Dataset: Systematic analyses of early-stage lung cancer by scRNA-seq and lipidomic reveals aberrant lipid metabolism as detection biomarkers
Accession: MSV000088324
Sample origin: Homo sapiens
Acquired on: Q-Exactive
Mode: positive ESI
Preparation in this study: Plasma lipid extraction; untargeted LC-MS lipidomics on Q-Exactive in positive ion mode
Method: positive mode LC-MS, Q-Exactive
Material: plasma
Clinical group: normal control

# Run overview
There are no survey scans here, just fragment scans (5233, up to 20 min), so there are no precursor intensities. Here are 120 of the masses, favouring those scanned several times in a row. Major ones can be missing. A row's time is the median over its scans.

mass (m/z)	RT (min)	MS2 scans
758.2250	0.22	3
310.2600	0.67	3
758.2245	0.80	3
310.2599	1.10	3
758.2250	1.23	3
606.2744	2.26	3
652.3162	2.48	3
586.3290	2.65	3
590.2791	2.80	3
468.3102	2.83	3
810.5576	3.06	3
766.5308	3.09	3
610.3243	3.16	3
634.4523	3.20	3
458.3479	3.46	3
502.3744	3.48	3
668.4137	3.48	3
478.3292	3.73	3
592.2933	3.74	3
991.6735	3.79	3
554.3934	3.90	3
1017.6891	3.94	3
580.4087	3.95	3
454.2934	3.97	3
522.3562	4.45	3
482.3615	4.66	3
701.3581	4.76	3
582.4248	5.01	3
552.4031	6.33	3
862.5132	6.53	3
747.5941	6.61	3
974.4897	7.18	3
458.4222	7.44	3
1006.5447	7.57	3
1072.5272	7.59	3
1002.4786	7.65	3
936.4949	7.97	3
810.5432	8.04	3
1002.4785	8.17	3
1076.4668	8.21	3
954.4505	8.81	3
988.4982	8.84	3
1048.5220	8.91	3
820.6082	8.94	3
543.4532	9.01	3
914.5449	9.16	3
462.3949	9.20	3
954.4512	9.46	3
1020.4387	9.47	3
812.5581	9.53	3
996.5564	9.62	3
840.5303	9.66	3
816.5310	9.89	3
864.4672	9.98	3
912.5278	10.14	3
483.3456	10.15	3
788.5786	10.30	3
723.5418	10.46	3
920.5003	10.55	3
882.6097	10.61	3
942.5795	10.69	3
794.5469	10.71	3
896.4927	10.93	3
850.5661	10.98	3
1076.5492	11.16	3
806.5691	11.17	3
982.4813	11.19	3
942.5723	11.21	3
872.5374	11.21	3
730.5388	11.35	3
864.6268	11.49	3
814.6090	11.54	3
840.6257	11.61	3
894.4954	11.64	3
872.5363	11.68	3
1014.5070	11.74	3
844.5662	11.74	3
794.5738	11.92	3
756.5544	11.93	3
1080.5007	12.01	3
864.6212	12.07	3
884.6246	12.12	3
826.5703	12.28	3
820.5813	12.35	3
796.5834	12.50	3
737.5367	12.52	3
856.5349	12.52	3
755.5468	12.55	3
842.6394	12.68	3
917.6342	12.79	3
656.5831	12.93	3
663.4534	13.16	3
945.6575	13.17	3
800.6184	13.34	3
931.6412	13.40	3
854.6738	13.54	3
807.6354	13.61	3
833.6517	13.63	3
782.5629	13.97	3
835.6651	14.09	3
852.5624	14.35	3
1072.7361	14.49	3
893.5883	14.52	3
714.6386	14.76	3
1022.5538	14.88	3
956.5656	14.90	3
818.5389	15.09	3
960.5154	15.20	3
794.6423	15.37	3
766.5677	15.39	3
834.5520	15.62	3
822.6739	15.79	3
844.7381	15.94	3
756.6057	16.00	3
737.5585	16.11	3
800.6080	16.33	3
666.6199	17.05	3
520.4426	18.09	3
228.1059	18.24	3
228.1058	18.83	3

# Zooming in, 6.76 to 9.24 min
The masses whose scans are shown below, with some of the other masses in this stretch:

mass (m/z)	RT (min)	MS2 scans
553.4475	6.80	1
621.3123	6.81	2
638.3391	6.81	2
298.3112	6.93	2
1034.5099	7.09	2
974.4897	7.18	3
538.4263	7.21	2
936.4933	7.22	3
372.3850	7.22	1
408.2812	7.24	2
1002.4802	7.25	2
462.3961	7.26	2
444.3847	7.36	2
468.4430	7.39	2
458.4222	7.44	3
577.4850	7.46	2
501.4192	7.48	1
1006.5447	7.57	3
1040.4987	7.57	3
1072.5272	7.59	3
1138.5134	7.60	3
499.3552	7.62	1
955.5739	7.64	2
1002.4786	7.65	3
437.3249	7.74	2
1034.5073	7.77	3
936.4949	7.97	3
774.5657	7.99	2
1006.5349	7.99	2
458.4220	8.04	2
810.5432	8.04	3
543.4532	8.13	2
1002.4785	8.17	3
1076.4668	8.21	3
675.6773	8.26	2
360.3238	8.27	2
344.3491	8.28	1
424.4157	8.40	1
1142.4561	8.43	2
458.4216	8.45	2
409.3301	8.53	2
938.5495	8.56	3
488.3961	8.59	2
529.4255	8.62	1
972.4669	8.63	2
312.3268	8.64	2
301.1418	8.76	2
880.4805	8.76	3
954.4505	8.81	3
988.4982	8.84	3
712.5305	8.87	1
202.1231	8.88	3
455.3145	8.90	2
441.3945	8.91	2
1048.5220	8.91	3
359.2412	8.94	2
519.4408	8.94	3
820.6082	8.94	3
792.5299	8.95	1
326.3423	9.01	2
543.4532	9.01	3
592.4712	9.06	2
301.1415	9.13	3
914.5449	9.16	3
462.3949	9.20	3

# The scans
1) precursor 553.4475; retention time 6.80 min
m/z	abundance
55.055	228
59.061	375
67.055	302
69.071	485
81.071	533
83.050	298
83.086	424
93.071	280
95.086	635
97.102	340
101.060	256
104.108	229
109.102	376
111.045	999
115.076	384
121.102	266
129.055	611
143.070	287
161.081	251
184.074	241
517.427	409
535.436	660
Ion C33H61O6+; neutral C33H60O6, RDBE 4; structure open.
Annotated peaks:
  55.055 C4H7+
  67.055 C5H7+
  69.071 C5H9+
  81.071 C6H9+
  83.050 C5H7O+
  83.086 C6H11+
  93.071 C7H9+
  95.086 C7H11+
  97.102 C7H13+
  101.060 C5H9O2+
  109.102 C8H13+
  111.045 C6H7O2+
  115.076 C6H11O2+
  121.102 C9H13+
  129.055 C6H9O3+
  143.070 C7H11O3+
  161.081 C7H13O4+
  517.427 C33H57O4+ loss of 2 H2O
  535.436 C33H59O5+ loss of H2O

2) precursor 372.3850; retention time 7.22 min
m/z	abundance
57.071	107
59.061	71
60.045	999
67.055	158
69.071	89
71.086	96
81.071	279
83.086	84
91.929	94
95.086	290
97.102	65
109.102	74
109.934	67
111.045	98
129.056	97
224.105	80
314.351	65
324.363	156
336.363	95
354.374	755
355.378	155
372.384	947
C23H50NO2+; most likely C23H49NO2 as [M+H]+. No structure assigned. Confidence 0.98.
Annotated peaks:
  57.071 C4H9+
  60.045 C2H6NO+
  67.055 C5H7+
  69.071 C5H9+
  71.086 C5H11+
  81.071 C6H9+
  83.086 C6H11+
  95.086 C7H11+
  97.102 C7H13+
  109.102 C8H13+
  324.363 C22H46N+ loss of CH4O2
  336.363 C23H46N+ loss of 2 H2O
  354.374 C23H48NO+ loss of H2O
  372.384 precursor

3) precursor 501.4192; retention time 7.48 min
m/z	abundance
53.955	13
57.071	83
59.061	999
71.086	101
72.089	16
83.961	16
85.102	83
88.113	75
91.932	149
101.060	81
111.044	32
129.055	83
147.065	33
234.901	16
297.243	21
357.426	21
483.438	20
Small ions: 88.113 C5H14N+, 85.102 C6H13+, 71.086 C5H11+, 59.061 C2H7N2+, 57.071 C4H9+. No formula scored well. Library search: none.

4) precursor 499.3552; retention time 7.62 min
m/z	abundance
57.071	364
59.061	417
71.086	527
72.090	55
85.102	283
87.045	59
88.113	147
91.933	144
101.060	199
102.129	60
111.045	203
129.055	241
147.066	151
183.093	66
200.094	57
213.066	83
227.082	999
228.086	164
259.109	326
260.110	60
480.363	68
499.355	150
Small ions: 102.129 C6H16N+, 88.113 C5H14N+, 87.045 C4H7O2+, 85.102 C6H13+, 71.086 C5H11+, 59.061 C2H7N2+, 57.071 C4H9+. Ranked ion formulas (unconfirmed): C30H47N2O4+ 0.14; C27H51N2O4S+ 0.12. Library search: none.

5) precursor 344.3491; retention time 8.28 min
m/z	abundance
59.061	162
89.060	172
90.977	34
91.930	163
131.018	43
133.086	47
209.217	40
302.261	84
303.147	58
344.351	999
Small ions: 89.060 C4H9O2+, 59.061 C2H7N2+. Often a marker: 89.060 (polyethylene glycol unit); isomers are possible. No formula scored well. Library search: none.

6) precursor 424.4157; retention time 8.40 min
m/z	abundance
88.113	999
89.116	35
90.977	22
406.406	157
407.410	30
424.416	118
Ion formula C27H54NO2+; adduct and structure open. Confidence 0.93.
Annotated peaks:
  88.113 C5H14N+
  406.406 C27H52NO+ loss of H2O
  424.416 precursor

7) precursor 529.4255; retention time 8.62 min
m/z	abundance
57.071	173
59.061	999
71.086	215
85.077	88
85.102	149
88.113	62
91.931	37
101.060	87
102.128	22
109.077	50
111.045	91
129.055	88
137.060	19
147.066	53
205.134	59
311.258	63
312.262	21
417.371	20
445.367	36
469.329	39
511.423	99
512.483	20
Small ions: 109.077 C6H9N2+, 88.113 C5H14N+, 85.102 C6H13+, 85.077 C4H9N2+, 71.086 C5H11+, 59.061 C2H7N2+, 57.071 C4H9+. No formula scored well. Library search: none.

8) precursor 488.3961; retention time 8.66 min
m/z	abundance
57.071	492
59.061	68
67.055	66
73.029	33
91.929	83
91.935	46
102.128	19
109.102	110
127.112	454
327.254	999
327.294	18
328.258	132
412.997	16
Tentative composition C27H54NO6+.
Annotated peaks:
  57.071 C4H9+
  67.055 C5H7+
  109.102 C8H13+
  127.112 C8H15O+
  327.254 C19H35O4+

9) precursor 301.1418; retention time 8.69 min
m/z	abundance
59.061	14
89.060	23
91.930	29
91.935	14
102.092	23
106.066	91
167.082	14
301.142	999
Small ions: 106.066 C7H8N+, 89.060 C4H9O2+, 59.061 C2H7N2+. Often a marker: 89.060 (polyethylene glycol unit); isomers are possible. No formula scored well. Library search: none.

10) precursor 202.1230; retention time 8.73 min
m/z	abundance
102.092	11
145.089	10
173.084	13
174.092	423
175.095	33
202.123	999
Tentatively 6-ethoxy-2,4-dimethylquinoline, CCOc1ccc2nc(C)cc(C)c2c1 (C13H15NO, [M+H]+). Confidence 0.67.
Structure candidates for C13H15NO [M+H]+, most likely first:
  6-ethoxy-2,4-dimethylquinoline, CCOc1ccc2nc(C)cc(C)c2c1 67%
  other 33%
Annotated peaks:
  174.092 C11H12NO+ loss of C2H4
  202.123 precursor

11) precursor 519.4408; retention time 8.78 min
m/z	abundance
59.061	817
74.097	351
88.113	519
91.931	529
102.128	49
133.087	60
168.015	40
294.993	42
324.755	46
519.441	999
Ion formula C31H60NaO4+; adduct and structure open. This ion alone may not settle the call. Much of the strong signal is not assigned to this ion.

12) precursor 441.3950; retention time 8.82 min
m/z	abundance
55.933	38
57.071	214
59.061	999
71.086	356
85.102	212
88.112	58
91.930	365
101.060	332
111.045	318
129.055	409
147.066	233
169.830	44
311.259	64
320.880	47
C27H53O4+; most likely C27H52O4 as [M+H]+. No structure assigned. Confidence 0.89. Class: Fatty Acyls.
Structure candidates for C27H52O4 [M+H]+, most likely first:
  CCCCCCCCCCCCCOC(=O)CCCCC(=O)OCCCCCCCC (in silico) 14%
  other 86%
Annotated peaks:
  57.071 C4H9+
  71.086 C5H11+
  85.102 C6H13+
  101.060 C5H9O2+
  111.045 C6H7O2+
  129.055 C6H9O3+
  147.066 C6H11O4+
  311.259 C19H35O3+

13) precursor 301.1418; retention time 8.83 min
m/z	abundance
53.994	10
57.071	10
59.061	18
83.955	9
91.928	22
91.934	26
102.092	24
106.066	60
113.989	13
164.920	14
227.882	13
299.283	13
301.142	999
Small ions: 106.066 C7H8N+, 59.061 C2H7N2+, 57.071 C4H9+. No formula scored well. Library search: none.

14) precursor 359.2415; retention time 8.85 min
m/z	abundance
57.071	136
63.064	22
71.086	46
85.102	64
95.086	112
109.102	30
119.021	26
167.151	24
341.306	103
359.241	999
C17H36NaO6+; most likely C17H36O6 as [M+Na]+. No structure assigned. Confidence 0.88. Class: Organooxygen compounds. This ion alone may not settle the call.
Annotated peaks:
  57.071 C4H9+
  71.086 C5H11+
  85.102 C6H13+
  95.086 C7H11+
  109.102 C8H13+
  359.241 precursor

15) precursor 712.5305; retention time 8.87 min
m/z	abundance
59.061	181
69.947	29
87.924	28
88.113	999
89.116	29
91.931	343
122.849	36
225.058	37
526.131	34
Small ions: 88.113 C5H14N+, 59.061 C2H7N2+. No formula scored well. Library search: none.

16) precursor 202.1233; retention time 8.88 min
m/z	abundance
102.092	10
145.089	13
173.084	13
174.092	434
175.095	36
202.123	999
Tentatively 6-ethoxy-2,4-dimethylquinoline, CCOc1ccc2nc(C)cc(C)c2c1 (C13H15NO, [M+H]+). Confidence 0.67. Class: Quinolines and derivatives.
Structure candidates for C13H15NO [M+H]+, most likely first:
  6-ethoxy-2,4-dimethylquinoline, CCOc1ccc2nc(C)cc(C)c2c1 67%
  other 33%
Annotated peaks:
  174.092 C11H12NO+ loss of C2H4
  202.123 precursor

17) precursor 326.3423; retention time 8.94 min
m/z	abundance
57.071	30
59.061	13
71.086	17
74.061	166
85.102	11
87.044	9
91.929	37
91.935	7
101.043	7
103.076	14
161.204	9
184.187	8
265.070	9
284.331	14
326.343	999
C21H44NO+; most likely C21H43NO as [M+H]+. No structure assigned. Confidence 0.88. Class: Carboxylic acids and derivatives. A better scan would help confirm this.
Structure candidates for C21H43NO [M+H]+, most likely first:
  N-methyl-N-octadecylacetamide, CCCCCCCCCCCCCCCCCCN(C)C(C)=O 44%
  other 56%
Annotated peaks:
  57.071 C4H9+
  71.086 C5H11+
  74.061 C3H8NO+
  85.102 C6H13+
  284.331 C19H42N+ loss of C2H2O
  326.343 precursor

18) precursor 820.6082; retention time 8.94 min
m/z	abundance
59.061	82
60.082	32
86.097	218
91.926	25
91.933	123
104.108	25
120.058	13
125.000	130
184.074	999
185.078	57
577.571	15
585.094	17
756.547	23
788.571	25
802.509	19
Small ions: 86.097 C5H12N+, 59.061 C2H7N2+. No formula scored well. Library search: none.

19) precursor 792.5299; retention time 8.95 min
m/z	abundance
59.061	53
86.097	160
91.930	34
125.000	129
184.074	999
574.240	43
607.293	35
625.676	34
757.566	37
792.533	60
Small ions: 86.097 C5H12N+, 59.061 C2H7N2+. No formula scored well. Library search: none.

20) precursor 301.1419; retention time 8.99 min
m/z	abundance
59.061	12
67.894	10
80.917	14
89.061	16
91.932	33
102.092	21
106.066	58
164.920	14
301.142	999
Small ions: 106.066 C7H8N+, 89.061 C4H9O2+, 59.061 C2H7N2+. Often a marker: 89.061 (polyethylene glycol unit); isomers are possible. No formula scored well. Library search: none.

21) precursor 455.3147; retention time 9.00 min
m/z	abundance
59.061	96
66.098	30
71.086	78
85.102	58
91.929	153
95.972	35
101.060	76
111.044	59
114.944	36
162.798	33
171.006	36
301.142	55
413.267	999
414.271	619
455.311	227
Tentative composition C27H44NaO4+. Confidence 0.58.
Structure candidates for C27H44O4 [M+Na]+, most likely first:
  1-O-hexadecyl 2-O-propan-2-yl benzene-1,2-dicarboxylate, CCCCCCCCCCCCCCCCOC(=O)c1ccccc1C(=O)OC(C)C 29%
  other 71%
Annotated peaks:
  71.086 C5H11+
  85.102 C6H13+
  101.060 C5H9O2+
  111.044 C6H7O2+
  301.142 C16H22NaO4+
  413.267 C24H38NaO4+ loss of C3H6
  455.311 precursor

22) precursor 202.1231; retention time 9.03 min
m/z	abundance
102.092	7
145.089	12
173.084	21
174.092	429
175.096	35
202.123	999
Tentatively 6-ethoxy-2,4-dimethylquinoline, CCOc1ccc2nc(C)cc(C)c2c1 (C13H15NO, [M+H]+). Confidence 0.67. Class: Quinolines and derivatives.
Structure candidates for C13H15NO [M+H]+, most likely first:
  6-ethoxy-2,4-dimethylquinoline, CCOc1ccc2nc(C)cc(C)c2c1 67%
  other 33%
Annotated peaks:
  174.092 C11H12NO+ loss of C2H4
  202.123 precursor

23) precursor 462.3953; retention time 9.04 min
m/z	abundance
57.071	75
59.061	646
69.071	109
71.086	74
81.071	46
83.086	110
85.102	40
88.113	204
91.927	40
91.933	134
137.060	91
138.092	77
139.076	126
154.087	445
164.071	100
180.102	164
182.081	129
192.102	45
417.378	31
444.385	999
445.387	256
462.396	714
Tentative composition C29H52NO3+. A better scan would help confirm this. Confidence 0.89.
Annotated peaks:
  57.071 C4H9+
  69.071 C5H9+
  71.086 C5H11+
  81.071 C6H9+
  83.086 C6H11+
  88.113 C5H14N+
  137.060 C8H9O2+
  138.092 C8H12NO+
  139.076 C8H11O2+
  154.087 C8H12NO2+
  164.071 C9H10NO2+
  180.102 C10H14NO2+
  182.081 C9H12NO3+
  192.102 C11H14NO2+
  444.385 C29H50NO2+ loss of H2O
  462.396 precursor

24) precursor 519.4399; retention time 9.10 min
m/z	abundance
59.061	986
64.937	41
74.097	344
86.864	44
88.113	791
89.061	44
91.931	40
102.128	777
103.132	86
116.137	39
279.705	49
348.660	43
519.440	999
Ion formula C31H60NaO4+; adduct and structure open. This ion alone may not settle the call. Much of the strong signal is not assigned to this ion.

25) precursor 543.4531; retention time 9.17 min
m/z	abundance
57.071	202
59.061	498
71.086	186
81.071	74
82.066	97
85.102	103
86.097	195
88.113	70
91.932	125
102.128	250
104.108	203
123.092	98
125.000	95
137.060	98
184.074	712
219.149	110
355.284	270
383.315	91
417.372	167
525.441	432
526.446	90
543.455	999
Small ions: 104.108 C5H14NO+, 102.128 C6H16N+, 88.113 C5H14N+, 86.097 C5H12N+, 85.102 C6H13+, 82.066 C5H8N+, 81.071 C6H9+, 71.086 C5H11+, 59.061 C2H7N2+, 57.071 C4H9+. Often a marker: 104.108 (choline); isomers are possible. No formula scored well. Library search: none.

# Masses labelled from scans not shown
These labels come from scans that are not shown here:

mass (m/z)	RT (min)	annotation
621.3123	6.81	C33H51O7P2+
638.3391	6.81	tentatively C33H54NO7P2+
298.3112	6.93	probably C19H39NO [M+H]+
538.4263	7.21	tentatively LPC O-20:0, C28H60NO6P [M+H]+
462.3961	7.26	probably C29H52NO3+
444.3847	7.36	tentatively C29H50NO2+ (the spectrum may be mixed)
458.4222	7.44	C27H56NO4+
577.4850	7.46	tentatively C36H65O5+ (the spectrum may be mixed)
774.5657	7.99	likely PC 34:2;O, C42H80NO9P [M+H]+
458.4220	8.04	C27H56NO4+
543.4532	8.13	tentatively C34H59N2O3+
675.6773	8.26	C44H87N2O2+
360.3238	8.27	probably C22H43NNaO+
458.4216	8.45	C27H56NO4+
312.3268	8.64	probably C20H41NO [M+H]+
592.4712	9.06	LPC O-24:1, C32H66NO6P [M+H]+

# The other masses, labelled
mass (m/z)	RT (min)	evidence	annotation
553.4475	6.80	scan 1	C33H61O6+
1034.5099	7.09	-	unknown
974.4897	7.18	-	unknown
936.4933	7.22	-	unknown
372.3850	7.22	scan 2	probably C23H49NO2 [M+H]+
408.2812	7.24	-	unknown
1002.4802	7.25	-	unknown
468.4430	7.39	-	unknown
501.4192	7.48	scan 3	unknown
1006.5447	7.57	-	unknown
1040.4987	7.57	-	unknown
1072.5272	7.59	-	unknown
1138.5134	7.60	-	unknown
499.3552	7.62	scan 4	unknown
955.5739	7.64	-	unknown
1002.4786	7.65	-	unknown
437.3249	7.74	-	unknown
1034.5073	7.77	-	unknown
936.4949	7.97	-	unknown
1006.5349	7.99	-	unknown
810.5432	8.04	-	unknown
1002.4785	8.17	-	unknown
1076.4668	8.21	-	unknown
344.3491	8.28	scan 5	unknown
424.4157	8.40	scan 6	C27H54NO2+
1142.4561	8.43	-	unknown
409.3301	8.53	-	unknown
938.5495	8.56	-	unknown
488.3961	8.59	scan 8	tentatively C27H54NO6+
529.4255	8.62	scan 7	unknown
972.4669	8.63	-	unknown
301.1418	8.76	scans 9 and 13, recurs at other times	unknown (perhaps background, or a peak's tail)
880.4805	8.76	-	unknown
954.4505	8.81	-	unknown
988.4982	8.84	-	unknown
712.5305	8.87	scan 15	unknown
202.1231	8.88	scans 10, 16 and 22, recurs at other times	tentatively 6-ethoxy-2,4-dimethylquinoline, C13H15NO [M+H]+ (perhaps background, or a peak's tail)
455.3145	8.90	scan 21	tentatively C27H44NaO4+
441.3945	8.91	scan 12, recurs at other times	probably C27H52O4 [M+H]+ (perhaps background, or a peak's tail)
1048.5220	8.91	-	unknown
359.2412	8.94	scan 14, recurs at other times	probably C17H36O6 [M+Na]+ (perhaps background, or a peak's tail)
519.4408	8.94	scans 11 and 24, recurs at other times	probably C31H60NaO4+ (the spectrum may be mixed) (perhaps background, or a peak's tail)
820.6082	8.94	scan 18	unknown
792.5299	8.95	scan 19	unknown
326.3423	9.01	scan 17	probably C21H43NO [M+H]+
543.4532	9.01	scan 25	unknown
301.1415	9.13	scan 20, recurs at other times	unknown (perhaps background, or a peak's tail)
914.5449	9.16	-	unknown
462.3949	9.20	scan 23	tentatively C29H52NO3+